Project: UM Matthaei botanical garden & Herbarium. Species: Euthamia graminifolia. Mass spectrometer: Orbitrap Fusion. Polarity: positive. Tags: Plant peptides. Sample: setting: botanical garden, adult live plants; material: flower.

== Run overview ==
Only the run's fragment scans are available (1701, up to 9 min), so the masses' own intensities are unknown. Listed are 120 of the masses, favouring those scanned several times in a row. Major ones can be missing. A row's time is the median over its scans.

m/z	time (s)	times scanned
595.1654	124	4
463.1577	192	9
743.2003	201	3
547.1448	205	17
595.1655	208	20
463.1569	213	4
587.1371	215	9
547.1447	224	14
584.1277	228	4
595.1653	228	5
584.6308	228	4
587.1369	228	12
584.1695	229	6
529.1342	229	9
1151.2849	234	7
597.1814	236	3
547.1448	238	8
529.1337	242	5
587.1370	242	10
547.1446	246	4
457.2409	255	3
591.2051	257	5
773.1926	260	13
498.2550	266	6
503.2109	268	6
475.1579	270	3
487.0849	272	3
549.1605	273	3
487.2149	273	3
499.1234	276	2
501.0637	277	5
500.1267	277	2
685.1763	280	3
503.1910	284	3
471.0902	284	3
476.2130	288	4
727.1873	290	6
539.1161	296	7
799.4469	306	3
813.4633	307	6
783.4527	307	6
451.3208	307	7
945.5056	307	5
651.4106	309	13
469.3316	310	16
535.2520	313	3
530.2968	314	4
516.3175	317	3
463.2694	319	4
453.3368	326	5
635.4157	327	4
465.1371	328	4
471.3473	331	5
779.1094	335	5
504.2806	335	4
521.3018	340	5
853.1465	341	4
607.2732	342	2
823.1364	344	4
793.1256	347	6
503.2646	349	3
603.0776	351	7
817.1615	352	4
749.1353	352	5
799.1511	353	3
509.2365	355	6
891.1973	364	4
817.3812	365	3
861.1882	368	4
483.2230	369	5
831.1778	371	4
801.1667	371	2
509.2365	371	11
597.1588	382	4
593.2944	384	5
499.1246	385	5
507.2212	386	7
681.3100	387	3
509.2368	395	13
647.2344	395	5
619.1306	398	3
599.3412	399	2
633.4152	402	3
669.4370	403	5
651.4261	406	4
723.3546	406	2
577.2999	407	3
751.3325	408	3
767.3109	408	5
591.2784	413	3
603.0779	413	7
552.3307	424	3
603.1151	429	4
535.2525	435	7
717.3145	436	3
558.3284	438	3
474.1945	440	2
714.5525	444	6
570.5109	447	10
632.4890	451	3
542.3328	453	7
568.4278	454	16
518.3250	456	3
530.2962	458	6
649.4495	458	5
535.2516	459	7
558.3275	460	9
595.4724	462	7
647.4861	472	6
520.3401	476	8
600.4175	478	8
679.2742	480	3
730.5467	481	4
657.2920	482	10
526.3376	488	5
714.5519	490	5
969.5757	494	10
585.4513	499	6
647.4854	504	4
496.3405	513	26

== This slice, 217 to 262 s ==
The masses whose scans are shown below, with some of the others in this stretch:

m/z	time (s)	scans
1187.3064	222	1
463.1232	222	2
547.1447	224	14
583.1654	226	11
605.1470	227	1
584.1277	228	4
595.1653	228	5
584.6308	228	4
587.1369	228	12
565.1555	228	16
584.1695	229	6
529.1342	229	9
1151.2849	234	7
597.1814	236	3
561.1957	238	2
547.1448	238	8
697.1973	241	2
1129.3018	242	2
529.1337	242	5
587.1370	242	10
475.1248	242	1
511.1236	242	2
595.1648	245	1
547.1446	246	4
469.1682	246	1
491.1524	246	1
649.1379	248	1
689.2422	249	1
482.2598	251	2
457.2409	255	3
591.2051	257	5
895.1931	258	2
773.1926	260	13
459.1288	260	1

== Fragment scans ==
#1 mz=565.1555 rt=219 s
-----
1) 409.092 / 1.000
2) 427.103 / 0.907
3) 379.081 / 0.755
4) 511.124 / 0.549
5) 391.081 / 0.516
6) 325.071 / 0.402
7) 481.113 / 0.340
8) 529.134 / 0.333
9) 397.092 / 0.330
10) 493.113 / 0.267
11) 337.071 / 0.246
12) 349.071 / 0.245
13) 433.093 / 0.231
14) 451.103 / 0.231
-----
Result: Putatively Isoschaftoside (C26H28O14, [M+H]+): O=c1cc(-c2ccc(O)cc2)oc2c(C3OC(CO)C(O)C(O)C3O)c(O)c(C3OCC(O)C(O)C3O)c(O)c12 Could also be Schaftoside (O=c1cc(-c2ccc(O)cc2)oc2c(C3OCC(O)C(O)C3O)c(O)c(C3OC(CO)C(O)C(O)C3O)c(O)c12).
Assigned peaks: m/z 325.071 C18H13O6+ | m/z 337.071 C19H13O6+ | m/z 397.092 C21H17O8+ | m/z 427.103 C22H19O9+ | m/z 433.093 C24H17O8+ | m/z 451.103 C24H19O9+ | m/z 481.113 C25H21O10+ | m/z 493.113 C26H21O10+ | m/z 511.124 C26H23O11+ (3 H2O lost) | m/z 529.134 C26H25O12+ (2 H2O lost)

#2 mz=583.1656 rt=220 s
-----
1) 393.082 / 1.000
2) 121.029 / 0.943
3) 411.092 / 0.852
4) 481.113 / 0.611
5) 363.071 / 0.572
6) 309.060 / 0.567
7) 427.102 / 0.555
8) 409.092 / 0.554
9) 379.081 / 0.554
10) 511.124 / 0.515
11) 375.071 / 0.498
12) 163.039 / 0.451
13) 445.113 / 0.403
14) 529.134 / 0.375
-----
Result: C26H31O15+; most likely C26H30O15 as [M+H]+. No structure assigned. Confidence 0.98.
Assigned peaks: m/z 121.029 C7H5O2+ | m/z 163.039 C9H7O3+ | m/z 309.060 C14H13O8+ | m/z 363.071 C17H15O9+ | m/z 375.071 C18H15O9+ | m/z 393.082 C18H17O10+ | m/z 411.092 C18H19O11+ | m/z 445.113 C22H21O10+ | m/z 481.113 C25H21O10+ | m/z 511.124 C26H23O11+ | m/z 529.134 C26H25O12+ (3 H2O lost)
Ranked candidates for C26H30O15 [M+H]+: O=C(CC(=O)c1c(O)c(C2OCC(O)C(O)C2O)c(O)c(C2OC(CO)C(O)C(O)C2O)c1O)c1ccc(O)cc1 (12%) | none of these (88%)

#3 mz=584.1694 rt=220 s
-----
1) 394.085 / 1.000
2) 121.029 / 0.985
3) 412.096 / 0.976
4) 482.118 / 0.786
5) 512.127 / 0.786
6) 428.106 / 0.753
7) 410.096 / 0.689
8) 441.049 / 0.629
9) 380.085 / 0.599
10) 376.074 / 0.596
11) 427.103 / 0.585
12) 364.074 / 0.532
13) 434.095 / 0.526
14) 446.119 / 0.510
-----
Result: The ion is C26H31O15+. The selected precursor is its M+1 isotope peak.

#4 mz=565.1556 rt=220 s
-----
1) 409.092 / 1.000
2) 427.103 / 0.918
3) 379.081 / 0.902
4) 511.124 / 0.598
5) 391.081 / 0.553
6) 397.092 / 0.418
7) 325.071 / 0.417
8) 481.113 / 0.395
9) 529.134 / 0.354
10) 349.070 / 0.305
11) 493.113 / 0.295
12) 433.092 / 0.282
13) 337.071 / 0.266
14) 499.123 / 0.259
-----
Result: [M+H]+ of Isoschaftoside (C26H28O14); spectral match. c12oc(-c3ccc(O)cc3)cc(=O)c1c(O)c(C1OCC(O)C(O)C1O)c(O)c2C1OC(CO)C(O)C(O)C1O Could also be Schaftoside (O=c1cc(-c2ccc(O)cc2)oc2c(C3OCC(O)C(O)C3O)c(O)c(C3OC(CO)C(O)C(O)C3O)c(O)c12).
Assigned peaks: m/z 325.071 C18H13O6+ | m/z 337.071 C19H13O6+ | m/z 397.092 C21H17O8+ | m/z 427.103 C22H19O9+ | m/z 433.092 C24H17O8+ | m/z 481.113 C25H21O10+ | m/z 493.113 C26H21O10+ | m/z 499.123 C25H23O11+ | m/z 511.124 C26H23O11+ (3 H2O lost) | m/z 529.134 C26H25O12+ (2 H2O lost)

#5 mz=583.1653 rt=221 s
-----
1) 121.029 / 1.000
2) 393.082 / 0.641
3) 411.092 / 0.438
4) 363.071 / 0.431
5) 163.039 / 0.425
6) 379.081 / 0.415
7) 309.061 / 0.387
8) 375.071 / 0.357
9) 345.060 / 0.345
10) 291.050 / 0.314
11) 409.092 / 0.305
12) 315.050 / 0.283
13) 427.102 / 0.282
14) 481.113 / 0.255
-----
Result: C26H31O15+; most likely C26H30O15 as [M+H]+. No structure assigned. Confidence 0.99.
Assigned peaks: m/z 121.029 C7H5O2+ | m/z 163.039 C9H7O3+ | m/z 291.050 C14H11O7+ | m/z 309.061 C14H13O8+ | m/z 315.050 C16H11O7+ | m/z 345.060 C17H13O8+ | m/z 363.071 C17H15O9+ | m/z 375.071 C18H15O9+ | m/z 393.082 C18H17O10+ | m/z 411.092 C18H19O11+ | m/z 481.113 C25H21O10+
Ranked candidates for C26H30O15 [M+H]+: O=C(CC(=O)c1c(O)c(C2OCC(O)C(O)C2O)c(O)c(C2OC(CO)C(O)C(O)C2O)c1O)c1ccc(O)cc1 (13%) | none of these (87%)

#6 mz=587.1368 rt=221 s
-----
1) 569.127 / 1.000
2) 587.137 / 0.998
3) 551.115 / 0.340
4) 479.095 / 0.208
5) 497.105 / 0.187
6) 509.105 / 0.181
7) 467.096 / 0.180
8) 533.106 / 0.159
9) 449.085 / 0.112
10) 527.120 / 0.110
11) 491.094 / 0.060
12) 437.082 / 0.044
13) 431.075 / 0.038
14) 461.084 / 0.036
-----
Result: Formula C26H28O14, ion [M+Na]+. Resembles Schaftoside (O=c1cc(-c2ccc(O)cc2)oc2c(C3OCC(O)C(O)C3O)c(O)c(C3OC(CO)C(O)C(O)C3O)c(O)c12) but not peak for peak; possibly an isomer. The isomer Isoschaftoside (O=c1cc(-c2ccc(O)cc2)oc2c(C3OC(CO)C(O)C(O)C3O)c(O)c(C3OCC(O)C(O)C3O)c(O)c12) fits about as well.
Assigned peaks: m/z 431.075 C24H15O8+ | m/z 449.085 C22H18NaO9+ | m/z 479.095 C23H20NaO10+ | m/z 497.105 C23H22NaO11+ (C3H6O3 lost) | m/z 509.105 C24H22NaO11+ (C2H6O3 lost) | m/z 527.120 C26H23O12+ | m/z 569.127 C26H26NaO13+ (H2O lost) | m/z 587.137 C26H28NaO14+ (precursor)

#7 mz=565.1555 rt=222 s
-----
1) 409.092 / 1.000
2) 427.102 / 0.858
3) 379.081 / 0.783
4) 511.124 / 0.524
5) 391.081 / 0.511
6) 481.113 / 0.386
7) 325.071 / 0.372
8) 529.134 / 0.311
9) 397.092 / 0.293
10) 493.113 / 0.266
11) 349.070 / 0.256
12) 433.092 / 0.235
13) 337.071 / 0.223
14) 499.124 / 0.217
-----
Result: [M+H]+ of Isoschaftoside (C26H28O14); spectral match. C1(c2c(O)c(C3OCC(O)C(O)C3O)c(O)c3c(=O)cc(-c4ccc(O)cc4)oc23)OC(CO)C(O)C(O)C1O Ambiguous: Schaftoside (O=c1cc(-c2ccc(O)cc2)oc2c(C3OCC(O)C(O)C3O)c(O)c(C3OC(CO)C(O)C(O)C3O)c(O)c12) fits too.
Assigned peaks: m/z 325.071 C18H13O6+ | m/z 337.071 C19H13O6+ | m/z 397.092 C21H17O8+ | m/z 427.102 C22H19O9+ | m/z 433.092 C24H17O8+ | m/z 481.113 C25H21O10+ | m/z 493.113 C26H21O10+ | m/z 499.124 C25H23O11+ | m/z 511.124 C26H23O11+ (3 H2O lost) | m/z 529.134 C26H25O12+ (2 H2O lost)

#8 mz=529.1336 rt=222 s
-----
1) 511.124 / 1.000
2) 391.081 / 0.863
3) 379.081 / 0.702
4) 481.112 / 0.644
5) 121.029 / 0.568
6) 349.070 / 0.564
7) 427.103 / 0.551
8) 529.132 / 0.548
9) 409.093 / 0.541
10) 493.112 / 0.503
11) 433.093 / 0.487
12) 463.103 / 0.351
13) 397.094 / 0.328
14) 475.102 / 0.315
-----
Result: The ion is C26H25O12+. Confidence 0.93.
Assigned peaks: m/z 121.029 C7H5O2+ | m/z 379.081 C21H15O7+ | m/z 391.081 C22H15O7+ | m/z 397.094 C21H17O8+ | m/z 409.093 C22H17O8+ | m/z 427.103 C22H19O9+ | m/z 433.093 C24H17O8+ | m/z 463.103 C25H19O9+ | m/z 475.102 C26H19O9+ (3 H2O lost) | m/z 481.112 C25H21O10+ (CH4O2 lost) | m/z 493.112 C26H21O10+ (2 H2O lost) | m/z 511.124 C26H23O11+ (H2O lost) | m/z 529.132 C26H25O12+ (precursor)

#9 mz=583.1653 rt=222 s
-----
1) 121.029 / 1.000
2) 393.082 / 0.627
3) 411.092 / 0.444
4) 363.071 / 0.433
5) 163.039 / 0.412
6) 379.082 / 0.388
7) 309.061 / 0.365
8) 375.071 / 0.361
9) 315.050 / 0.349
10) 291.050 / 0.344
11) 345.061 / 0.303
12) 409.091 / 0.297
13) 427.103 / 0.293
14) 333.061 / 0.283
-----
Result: C26H31O15+; most likely C26H30O15 as [M+H]+. No structure assigned. Confidence 0.99.
Assigned peaks: m/z 121.029 C7H5O2+ | m/z 163.039 C9H7O3+ | m/z 291.050 C14H11O7+ | m/z 309.061 C14H13O8+ | m/z 315.050 C16H11O7+ | m/z 333.061 C16H13O8+ | m/z 345.061 C17H13O8+ | m/z 363.071 C17H15O9+ | m/z 375.071 C18H15O9+ | m/z 393.082 C18H17O10+ | m/z 411.092 C18H19O11+
Ranked candidates for C26H30O15 [M+H]+: O=C(CC(=O)c1c(O)c(C2OCC(O)C(O)C2O)c(O)c(C2OC(CO)C(O)C(O)C2O)c1O)c1ccc(O)cc1 (13%) | none of these (87%)

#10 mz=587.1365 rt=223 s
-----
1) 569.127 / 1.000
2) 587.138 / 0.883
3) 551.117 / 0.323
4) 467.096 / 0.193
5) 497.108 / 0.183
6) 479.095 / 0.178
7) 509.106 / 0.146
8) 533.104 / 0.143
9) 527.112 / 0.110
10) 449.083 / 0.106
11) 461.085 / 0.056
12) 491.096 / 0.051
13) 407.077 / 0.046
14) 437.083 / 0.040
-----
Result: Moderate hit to Schaftoside, O=c1cc(-c2ccc(O)cc2)oc2c(C3OCC(O)C(O)C3O)c(O)c(C3OC(CO)C(O)C(O)C3O)c(O)c12; C26H28O14 as [M+Na]+. The formula is firmer than the structure. The isomer Isoschaftoside (O=c1cc(-c2ccc(O)cc2)oc2c(C3OC(CO)C(O)C(O)C3O)c(O)c(C3OCC(O)C(O)C3O)c(O)c12) fits about as well.
Assigned peaks: m/z 437.083 C21H18NaO9+ | m/z 449.083 C22H18NaO9+ | m/z 467.096 C22H20NaO10+ | m/z 479.095 C23H20NaO10+ | m/z 509.106 C24H22NaO11+ (C2H6O3 lost) | m/z 569.127 C26H26NaO13+ (H2O lost) | m/z 587.138 C26H28NaO14+ (precursor)

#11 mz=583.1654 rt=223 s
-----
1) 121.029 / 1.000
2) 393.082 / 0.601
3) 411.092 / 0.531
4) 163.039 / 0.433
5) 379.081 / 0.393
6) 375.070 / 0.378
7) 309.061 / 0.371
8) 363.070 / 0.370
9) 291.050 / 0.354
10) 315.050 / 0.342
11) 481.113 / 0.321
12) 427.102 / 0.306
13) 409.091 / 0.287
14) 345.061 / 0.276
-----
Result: C26H31O15+; most likely C26H30O15 as [M+H]+. No structure assigned. Confidence 0.99.
Assigned peaks: m/z 121.029 C7H5O2+ | m/z 163.039 C9H7O3+ | m/z 291.050 C14H11O7+ | m/z 309.061 C14H13O8+ | m/z 315.050 C16H11O7+ | m/z 345.061 C17H13O8+ | m/z 363.070 C17H15O9+ | m/z 375.070 C18H15O9+ | m/z 393.082 C18H17O10+ | m/z 411.092 C18H19O11+ | m/z 481.113 C25H21O10+
Ranked candidates for C26H30O15 [M+H]+: O=C(CC(=O)c1c(O)c(C2OCC(O)C(O)C2O)c(O)c(C2OC(CO)C(O)C(O)C2O)c1O)c1ccc(O)cc1 (13%) | none of these (87%)

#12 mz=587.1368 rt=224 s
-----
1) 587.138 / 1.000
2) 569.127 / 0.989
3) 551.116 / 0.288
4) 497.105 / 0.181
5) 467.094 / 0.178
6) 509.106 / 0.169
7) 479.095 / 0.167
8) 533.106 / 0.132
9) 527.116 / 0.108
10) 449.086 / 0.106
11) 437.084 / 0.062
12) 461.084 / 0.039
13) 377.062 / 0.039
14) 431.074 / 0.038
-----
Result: C26H28O14, [M+Na]+: Schaftoside or an isomer (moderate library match). O=c1cc(-c2ccc(O)cc2)oc2c(C3OCC(O)C(O)C3O)c(O)c(C3OC(CO)C(O)C(O)C3O)c(O)c12 Alternative with the same formula: Isoschaftoside (O=c1cc(-c2ccc(O)cc2)oc2c(C3OC(CO)C(O)C(O)C3O)c(O)c(C3OCC(O)C(O)C3O)c(O)c12).
Assigned peaks: m/z 377.062 C19H14NaO7+ | m/z 437.084 C21H18NaO9+ | m/z 467.094 C22H20NaO10+ | m/z 479.095 C23H20NaO10+ | m/z 497.105 C23H22NaO11+ (C3H6O3 lost) | m/z 509.106 C24H22NaO11+ (C2H6O3 lost) | m/z 527.116 C24H24NaO12+ (C2H4O2 lost) | m/z 569.127 C26H26NaO13+ (H2O lost) | m/z 587.138 C26H28NaO14+ (precursor)

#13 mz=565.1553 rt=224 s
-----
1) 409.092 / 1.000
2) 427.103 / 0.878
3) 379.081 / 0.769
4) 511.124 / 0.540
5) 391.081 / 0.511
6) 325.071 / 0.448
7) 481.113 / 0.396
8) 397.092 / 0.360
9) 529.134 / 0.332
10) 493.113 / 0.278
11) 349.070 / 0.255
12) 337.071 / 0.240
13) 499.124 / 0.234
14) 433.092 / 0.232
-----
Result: Level 2: Isoschaftoside | C26H28O14 | [M+H]+ | c1(O)c(C2OCC(O)C(O)C2O)c(O)c(C2OC(CO)C(O)C(O)C2O)c2oc(-c3ccc(O)cc3)cc(=O)c12 Could also be Schaftoside (O=c1cc(-c2ccc(O)cc2)oc2c(C3OCC(O)C(O)C3O)c(O)c(C3OC(CO)C(O)C(O)C3O)c(O)c12).
Assigned peaks: m/z 325.071 C18H13O6+ | m/z 337.071 C19H13O6+ | m/z 397.092 C21H17O8+ | m/z 427.103 C22H19O9+ | m/z 433.092 C24H17O8+ | m/z 481.113 C25H21O10+ | m/z 493.113 C26H21O10+ | m/z 499.124 C25H23O11+ | m/z 511.124 C26H23O11+ (3 H2O lost) | m/z 529.134 C26H25O12+ (2 H2O lost)

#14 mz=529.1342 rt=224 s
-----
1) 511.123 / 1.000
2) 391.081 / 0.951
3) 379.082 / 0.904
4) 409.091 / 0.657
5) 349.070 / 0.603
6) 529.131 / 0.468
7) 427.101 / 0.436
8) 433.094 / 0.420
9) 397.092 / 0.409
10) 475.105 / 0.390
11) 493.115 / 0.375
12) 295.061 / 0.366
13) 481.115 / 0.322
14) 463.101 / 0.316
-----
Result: The ion is C26H25O12+. Confidence 0.93.
Assigned peaks: m/z 295.061 C17H11O5+ | m/z 349.070 C20H13O6+ | m/z 379.082 C21H15O7+ | m/z 391.081 C22H15O7+ | m/z 397.092 C21H17O8+ | m/z 409.091 C22H17O8+ | m/z 463.101 C25H19O9+ | m/z 481.115 C25H21O10+ (CH4O2 lost) | m/z 493.115 C26H21O10+ (2 H2O lost) | m/z 511.123 C26H23O11+ (H2O lost) | m/z 529.131 C26H25O12+ (precursor)

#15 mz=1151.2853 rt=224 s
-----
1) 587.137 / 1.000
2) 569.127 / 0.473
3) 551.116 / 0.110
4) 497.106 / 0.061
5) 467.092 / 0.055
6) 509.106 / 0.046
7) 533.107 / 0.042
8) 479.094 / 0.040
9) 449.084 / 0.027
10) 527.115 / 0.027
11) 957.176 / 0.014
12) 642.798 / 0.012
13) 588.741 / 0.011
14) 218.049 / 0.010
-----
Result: The ion is C52H56NaO28+. Some main peaks are unassigned, so the spectrum may be mixed.

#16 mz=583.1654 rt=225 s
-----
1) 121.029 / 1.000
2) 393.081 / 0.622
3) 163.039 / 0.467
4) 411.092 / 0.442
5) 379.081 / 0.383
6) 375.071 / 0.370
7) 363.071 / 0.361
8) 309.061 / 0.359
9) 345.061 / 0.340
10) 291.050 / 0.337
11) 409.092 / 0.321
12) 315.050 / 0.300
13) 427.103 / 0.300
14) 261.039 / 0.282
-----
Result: C26H31O15+; most likely C26H30O15 as [M+H]+. No structure assigned. Confidence 0.99.
Assigned peaks: m/z 121.029 C7H5O2+ | m/z 163.039 C9H7O3+ | m/z 261.039 C13H9O6+ | m/z 291.050 C14H11O7+ | m/z 309.061 C14H13O8+ | m/z 315.050 C16H11O7+ | m/z 345.061 C17H13O8+ | m/z 363.071 C17H15O9+ | m/z 375.071 C18H15O9+ | m/z 393.081 C18H17O10+ | m/z 411.092 C18H19O11+
Ranked candidates for C26H30O15 [M+H]+: O=C(CC(=O)c1c(O)c(C2OCC(O)C(O)C2O)c(O)c(C2OC(CO)C(O)C(O)C2O)c1O)c1ccc(O)cc1 (13%) | none of these (87%)

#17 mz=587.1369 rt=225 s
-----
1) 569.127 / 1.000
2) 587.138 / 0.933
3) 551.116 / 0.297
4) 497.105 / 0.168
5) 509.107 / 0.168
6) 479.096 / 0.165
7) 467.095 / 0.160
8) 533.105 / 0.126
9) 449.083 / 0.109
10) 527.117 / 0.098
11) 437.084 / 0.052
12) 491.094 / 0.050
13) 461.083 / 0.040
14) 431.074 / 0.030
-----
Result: Formula C26H28O14, ion [M+Na]+. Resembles Schaftoside (O=c1cc(-c2ccc(O)cc2)oc2c(C3OCC(O)C(O)C3O)c(O)c(C3OC(CO)C(O)C(O)C3O)c(O)c12) but not peak for peak; possibly an isomer. The isomer Isoschaftoside (O=c1cc(-c2ccc(O)cc2)oc2c(C3OC(CO)C(O)C(O)C3O)c(O)c(C3OCC(O)C(O)C3O)c(O)c12) fits about as well.
Assigned peaks: m/z 437.084 C21H18NaO9+ | m/z 449.083 C22H18NaO9+ | m/z 467.095 C22H20NaO10+ | m/z 479.096 C23H20NaO10+ | m/z 497.105 C23H22NaO11+ (C3H6O3 lost) | m/z 527.117 C24H24NaO12+ (C2H4O2 lost) | m/z 569.127 C26H26NaO13+ (H2O lost) | m/z 587.138 C26H28NaO14+ (precursor)

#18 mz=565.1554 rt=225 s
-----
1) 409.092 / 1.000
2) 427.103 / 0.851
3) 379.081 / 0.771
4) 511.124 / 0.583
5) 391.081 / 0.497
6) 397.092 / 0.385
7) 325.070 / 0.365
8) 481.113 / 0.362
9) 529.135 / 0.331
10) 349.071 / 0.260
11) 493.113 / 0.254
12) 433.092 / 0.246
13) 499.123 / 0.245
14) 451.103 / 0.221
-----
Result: Neutral formula C26H28O14 ([M+H]+); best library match Isoschaftoside, SMILES O=c1cc(-c2ccc(O)cc2)oc2c(C3OC(CO)C(O)C(O)C3O)c(O)c(C3OCC(O)C(O)C3O)c(O)c12. Alternative with the same formula: Schaftoside (O=c1cc(-c2ccc(O)cc2)oc2c(C3OCC(O)C(O)C3O)c(O)c(C3OC(CO)C(O)C(O)C3O)c(O)c12).
Assigned peaks: m/z 325.070 C18H13O6+ | m/z 397.092 C21H17O8+ | m/z 427.103 C22H19O9+ | m/z 433.092 C24H17O8+ | m/z 451.103 C24H19O9+ | m/z 481.113 C25H21O10+ | m/z 493.113 C26H21O10+ | m/z 499.123 C25H23O11+ | m/z 511.124 C26H23O11+ (3 H2O lost) | m/z 529.135 C26H25O12+ (2 H2O lost)

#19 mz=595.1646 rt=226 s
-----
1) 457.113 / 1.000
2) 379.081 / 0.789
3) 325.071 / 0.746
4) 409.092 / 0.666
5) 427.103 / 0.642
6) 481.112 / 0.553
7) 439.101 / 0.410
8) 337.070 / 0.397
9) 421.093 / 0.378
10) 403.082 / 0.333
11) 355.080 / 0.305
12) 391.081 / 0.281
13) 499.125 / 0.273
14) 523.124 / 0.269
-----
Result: Level 2: Vicenin 2 | C27H30O15 | [M+H]+ | O=c1cc(-c2ccc(O)cc2)oc2c(C3OC(CO)C(O)C(O)C3O)c(O)c(C3OC(CO)C(O)C(O)C3O)c(O)c12.
Assigned peaks: m/z 325.071 C18H13O6+ | m/z 427.103 C22H19O9+ | m/z 457.113 C23H21O10+ | m/z 481.112 C25H21O10+ | m/z 499.125 C25H23O11+ | m/z 523.124 C27H23O11+

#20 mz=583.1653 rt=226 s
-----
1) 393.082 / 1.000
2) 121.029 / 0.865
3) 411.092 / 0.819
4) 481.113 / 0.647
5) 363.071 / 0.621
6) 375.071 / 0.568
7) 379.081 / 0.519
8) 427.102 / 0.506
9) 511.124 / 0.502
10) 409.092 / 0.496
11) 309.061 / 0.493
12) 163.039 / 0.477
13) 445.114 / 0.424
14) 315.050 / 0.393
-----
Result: C26H31O15+; most likely C26H30O15 as [M+H]+. No structure assigned. Confidence 0.98.
Assigned peaks: m/z 121.029 C7H5O2+ | m/z 163.039 C9H7O3+ | m/z 309.061 C14H13O8+ | m/z 315.050 C16H11O7+ | m/z 363.071 C17H15O9+ | m/z 375.071 C18H15O9+ | m/z 393.082 C18H17O10+ | m/z 411.092 C18H19O11+ | m/z 445.114 C22H21O10+ | m/z 481.113 C25H21O10+ | m/z 511.124 C26H23O11+
Ranked candidates for C26H30O15 [M+H]+: O=C(CC(=O)c1c(O)c(C2OCC(O)C(O)C2O)c(O)c(C2OC(CO)C(O)C(O)C2O)c1O)c1ccc(O)cc1 (12%) | none of these (88%)

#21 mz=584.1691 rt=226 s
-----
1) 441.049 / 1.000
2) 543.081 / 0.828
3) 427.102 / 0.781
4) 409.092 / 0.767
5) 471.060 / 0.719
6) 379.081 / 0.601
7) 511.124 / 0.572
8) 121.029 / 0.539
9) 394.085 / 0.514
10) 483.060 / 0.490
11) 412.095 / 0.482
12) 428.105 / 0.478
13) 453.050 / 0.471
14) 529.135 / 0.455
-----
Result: The ion is C26H31O15+. The selected precursor is its M+1 isotope peak.

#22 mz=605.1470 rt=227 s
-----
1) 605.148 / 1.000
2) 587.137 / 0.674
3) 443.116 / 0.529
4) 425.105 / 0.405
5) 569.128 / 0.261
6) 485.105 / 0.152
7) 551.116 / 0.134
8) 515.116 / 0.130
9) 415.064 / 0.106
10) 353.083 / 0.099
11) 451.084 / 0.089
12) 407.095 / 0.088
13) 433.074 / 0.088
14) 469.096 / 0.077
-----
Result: [M+Na]+ of C26H30O15; a weak lead is O=C(CC(=O)c1c(O)c(C2OCC(O)C(O)C2O)c(O)c(C2OC(CO)C(O)C(O)C2O)c1O)c1ccc(O)cc1 or something close to it. Confidence 0.51.
Assigned peaks: m/z 407.095 C17H20NaO10+ | m/z 415.064 C18H16NaO10+ | m/z 425.105 C17H22NaO11+ | m/z 433.074 C18H18NaO11+ | m/z 443.116 C17H24NaO12+ | m/z 451.084 C18H20NaO12+ | m/z 485.105 C22H22NaO11+ | m/z 515.116 C23H24NaO12+ (C3H6O3 lost) | m/z 587.137 C26H28NaO14+ (H2O lost) | m/z 605.148 C26H30NaO15+ (precursor)
Ranked candidates for C26H30O15 [M+Na]+: O=C(CC(=O)c1c(O)c(C2OCC(O)C(O)C2O)c(O)c(C2OC(CO)C(O)C(O)C2O)c1O)c1ccc(O)cc1 (37%) | none of these (63%)

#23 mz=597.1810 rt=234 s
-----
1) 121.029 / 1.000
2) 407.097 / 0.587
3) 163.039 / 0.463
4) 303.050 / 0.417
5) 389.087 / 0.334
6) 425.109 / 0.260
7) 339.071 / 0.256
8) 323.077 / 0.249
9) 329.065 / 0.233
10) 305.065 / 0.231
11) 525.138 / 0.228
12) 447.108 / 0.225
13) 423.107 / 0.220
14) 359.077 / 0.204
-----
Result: C27H33O15+; most likely C27H32O15 as [M+H]+. No structure assigned. Confidence 0.99.
Assigned peaks: m/z 121.029 C7H5O2+ | m/z 163.039 C9H7O3+ | m/z 303.050 C15H11O7+ | m/z 305.065 C15H13O7+ | m/z 323.077 C15H15O8+ | m/z 329.065 C17H13O7+ | m/z 339.071 C15H15O9+ | m/z 359.077 C18H15O8+ | m/z 389.087 C19H17O9+ | m/z 407.097 C19H19O10+ | m/z 425.109 C19H21O11+ | m/z 447.108 C25H19O8+ | m/z 525.138 C27H25O11+

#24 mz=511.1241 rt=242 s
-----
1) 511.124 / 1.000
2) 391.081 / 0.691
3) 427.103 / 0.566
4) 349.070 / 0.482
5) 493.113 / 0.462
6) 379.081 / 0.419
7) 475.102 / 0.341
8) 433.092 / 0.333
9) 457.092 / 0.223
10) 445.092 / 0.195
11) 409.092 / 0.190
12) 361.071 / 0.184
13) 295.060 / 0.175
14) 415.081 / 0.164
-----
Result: The ion is C26H23O11+. Confidence 0.99.
Assigned peaks: m/z 295.060 C17H11O5+ | m/z 349.070 C20H13O6+ | m/z 361.071 C21H13O6+ | m/z 379.081 C21H15O7+ | m/z 391.081 C22H15O7+ | m/z 409.092 C22H17O8+ | m/z 415.081 C24H15O7+ | m/z 427.103 C22H19O9+ (C4H4O2 lost) | m/z 433.092 C24H17O8+ (C2H6O3 lost) | m/z 445.092 C25H17O8+ | m/z 457.092 C26H17O8+ (3 H2O lost) | m/z 475.102 C26H19O9+ (2 H2O lost) | m/z 493.113 C26H21O10+ (H2O lost) | m/z 511.124 C26H23O11+ (precursor)

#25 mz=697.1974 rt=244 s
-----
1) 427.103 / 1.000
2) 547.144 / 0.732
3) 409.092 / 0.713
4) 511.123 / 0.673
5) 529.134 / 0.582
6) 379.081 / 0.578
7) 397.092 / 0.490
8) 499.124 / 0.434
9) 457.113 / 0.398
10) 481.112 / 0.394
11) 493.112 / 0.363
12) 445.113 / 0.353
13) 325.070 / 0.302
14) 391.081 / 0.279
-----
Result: C31H37O18+; most likely C31H36O18 as [M+H]+. No structure assigned. Confidence 0.98.
Assigned peaks: m/z 325.070 C18H13O6+ | m/z 379.081 C21H15O7+ | m/z 397.092 C21H17O8+ | m/z 409.092 C22H17O8+ | m/z 427.103 C22H19O9+ | m/z 445.113 C22H21O10+ | m/z 457.113 C23H21O10+ | m/z 499.124 C25H23O11+ | m/z 529.134 C26H25O12+ | m/z 547.144 C26H27O13+

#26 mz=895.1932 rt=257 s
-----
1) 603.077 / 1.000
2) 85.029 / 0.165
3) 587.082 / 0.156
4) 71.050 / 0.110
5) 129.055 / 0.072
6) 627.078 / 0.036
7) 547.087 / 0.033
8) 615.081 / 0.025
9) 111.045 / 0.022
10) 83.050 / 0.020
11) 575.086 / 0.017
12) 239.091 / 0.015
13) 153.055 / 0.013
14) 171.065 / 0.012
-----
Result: C42H39O22+; most likely C42H38O22 as [M+H]+. No structure assigned. Confidence 0.92. Likely class: Flavonoids.
Assigned peaks: m/z 71.050 C4H7O+ | m/z 85.029 C4H5O2+ | m/z 129.055 C6H9O3+ | m/z 587.082 C30H19O13+ | m/z 603.077 C30H19O14+
Ranked candidates for C42H38O22 [M+H]+: CC1OC(Oc2c(-c3ccc(O)c(O)c3-c3c(O)cc(O)c4c(=O)c(OC5OC(C)C(O)C(O)C5O)c(-c5ccc(O)c(O)c5)oc34)oc3cc(O)cc(O)c3c2=O)C(O)C(O)C1O (in silico) (9%) | CC1OC(OC2C(Oc3c(-c4ccc(O)c(O)c4)oc4c(C56OC5(c5ccc(O)c(O)c5)Oc5cc(O)cc(O)c5C6=O)c(O)cc(O)c4c3=O)OC(C)C(O)C2O)C(O)C(O)C1O (in silico) (5%) | none of these (86%)

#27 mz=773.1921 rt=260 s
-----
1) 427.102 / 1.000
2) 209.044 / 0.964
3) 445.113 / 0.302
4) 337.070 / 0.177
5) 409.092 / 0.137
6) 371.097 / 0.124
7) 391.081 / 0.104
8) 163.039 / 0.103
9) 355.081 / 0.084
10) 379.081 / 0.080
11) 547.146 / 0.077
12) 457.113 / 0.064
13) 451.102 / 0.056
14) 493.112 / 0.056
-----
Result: C36H37O19+; most likely C36H36O19 as [M+H]+. No structure assigned. Confidence 0.99.
Assigned peaks: m/z 163.039 C9H7O3+ | m/z 209.044 C10H9O5+ | m/z 337.070 C19H13O6+ | m/z 355.081 C19H15O7+ | m/z 371.097 C16H19O10+ | m/z 379.081 C21H15O7+ | m/z 391.081 C22H15O7+ | m/z 409.092 C22H17O8+ | m/z 427.102 C22H19O9+ | m/z 445.113 C22H21O10+ | m/z 451.102 C24H19O9+ | m/z 457.113 C23H21O10+ | m/z 493.112 C26H21O10+ | m/z 547.146 C26H27O13+

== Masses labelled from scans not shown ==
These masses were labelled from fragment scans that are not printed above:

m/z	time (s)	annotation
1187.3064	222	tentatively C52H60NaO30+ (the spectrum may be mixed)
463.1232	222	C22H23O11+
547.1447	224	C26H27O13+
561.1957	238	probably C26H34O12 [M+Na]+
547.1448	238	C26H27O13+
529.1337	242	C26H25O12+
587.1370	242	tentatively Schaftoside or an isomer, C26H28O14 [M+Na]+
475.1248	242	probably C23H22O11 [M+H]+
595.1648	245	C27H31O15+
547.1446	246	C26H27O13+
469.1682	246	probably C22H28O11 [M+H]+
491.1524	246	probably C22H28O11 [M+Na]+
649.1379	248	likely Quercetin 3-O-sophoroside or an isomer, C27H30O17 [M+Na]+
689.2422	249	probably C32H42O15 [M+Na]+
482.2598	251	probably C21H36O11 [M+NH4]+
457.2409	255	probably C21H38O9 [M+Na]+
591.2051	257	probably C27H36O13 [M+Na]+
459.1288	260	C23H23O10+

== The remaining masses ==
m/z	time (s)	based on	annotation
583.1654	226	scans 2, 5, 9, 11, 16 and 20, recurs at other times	probably C26H30O15 [M+H]+ (perhaps background, or a peak's tail)
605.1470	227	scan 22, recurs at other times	tentatively O=C(CC(=O)c1c(O)c(C2OCC(O)C(O)C2O)c(O)c(C2OC(CO)C(O)C(O)C2O)c1O)c1ccc(O)cc1 or an isomer, C26H30O15 [M+Na]+ (perhaps background, or a peak's tail)
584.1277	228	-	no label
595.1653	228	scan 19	putatively Vicenin 2, C27H30O15 [M+H]+
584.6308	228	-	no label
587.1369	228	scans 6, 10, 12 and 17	tentatively Schaftoside or an isomer, C26H28O14 [M+Na]+
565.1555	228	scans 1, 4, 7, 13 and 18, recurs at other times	putatively Isoschaftoside or an isomer, C26H28O14 [M+H]+ (perhaps background, or a peak's tail)
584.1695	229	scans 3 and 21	perhaps an isotope peak of C26H31O15+
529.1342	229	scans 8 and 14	C26H25O12+
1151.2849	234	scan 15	probably C52H56NaO28+ (the spectrum may be mixed)
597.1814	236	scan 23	probably C27H32O15 [M+H]+
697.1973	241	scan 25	probably C31H36O18 [M+H]+
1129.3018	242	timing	probably [2M+H]+ of the molecule that gives 587.1370 (tentatively Schaftoside or an isomer)
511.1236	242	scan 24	C26H23O11+
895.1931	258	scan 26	probably C42H38O22 [M+H]+
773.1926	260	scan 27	probably C36H36O19 [M+H]+

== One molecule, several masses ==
- At 242 s, 2 masses probably come from one molecule, tentatively Schaftoside or an isomer (C26H28O14): 587.1370 [M+Na]+ and 1129.3018 [2M+H]+.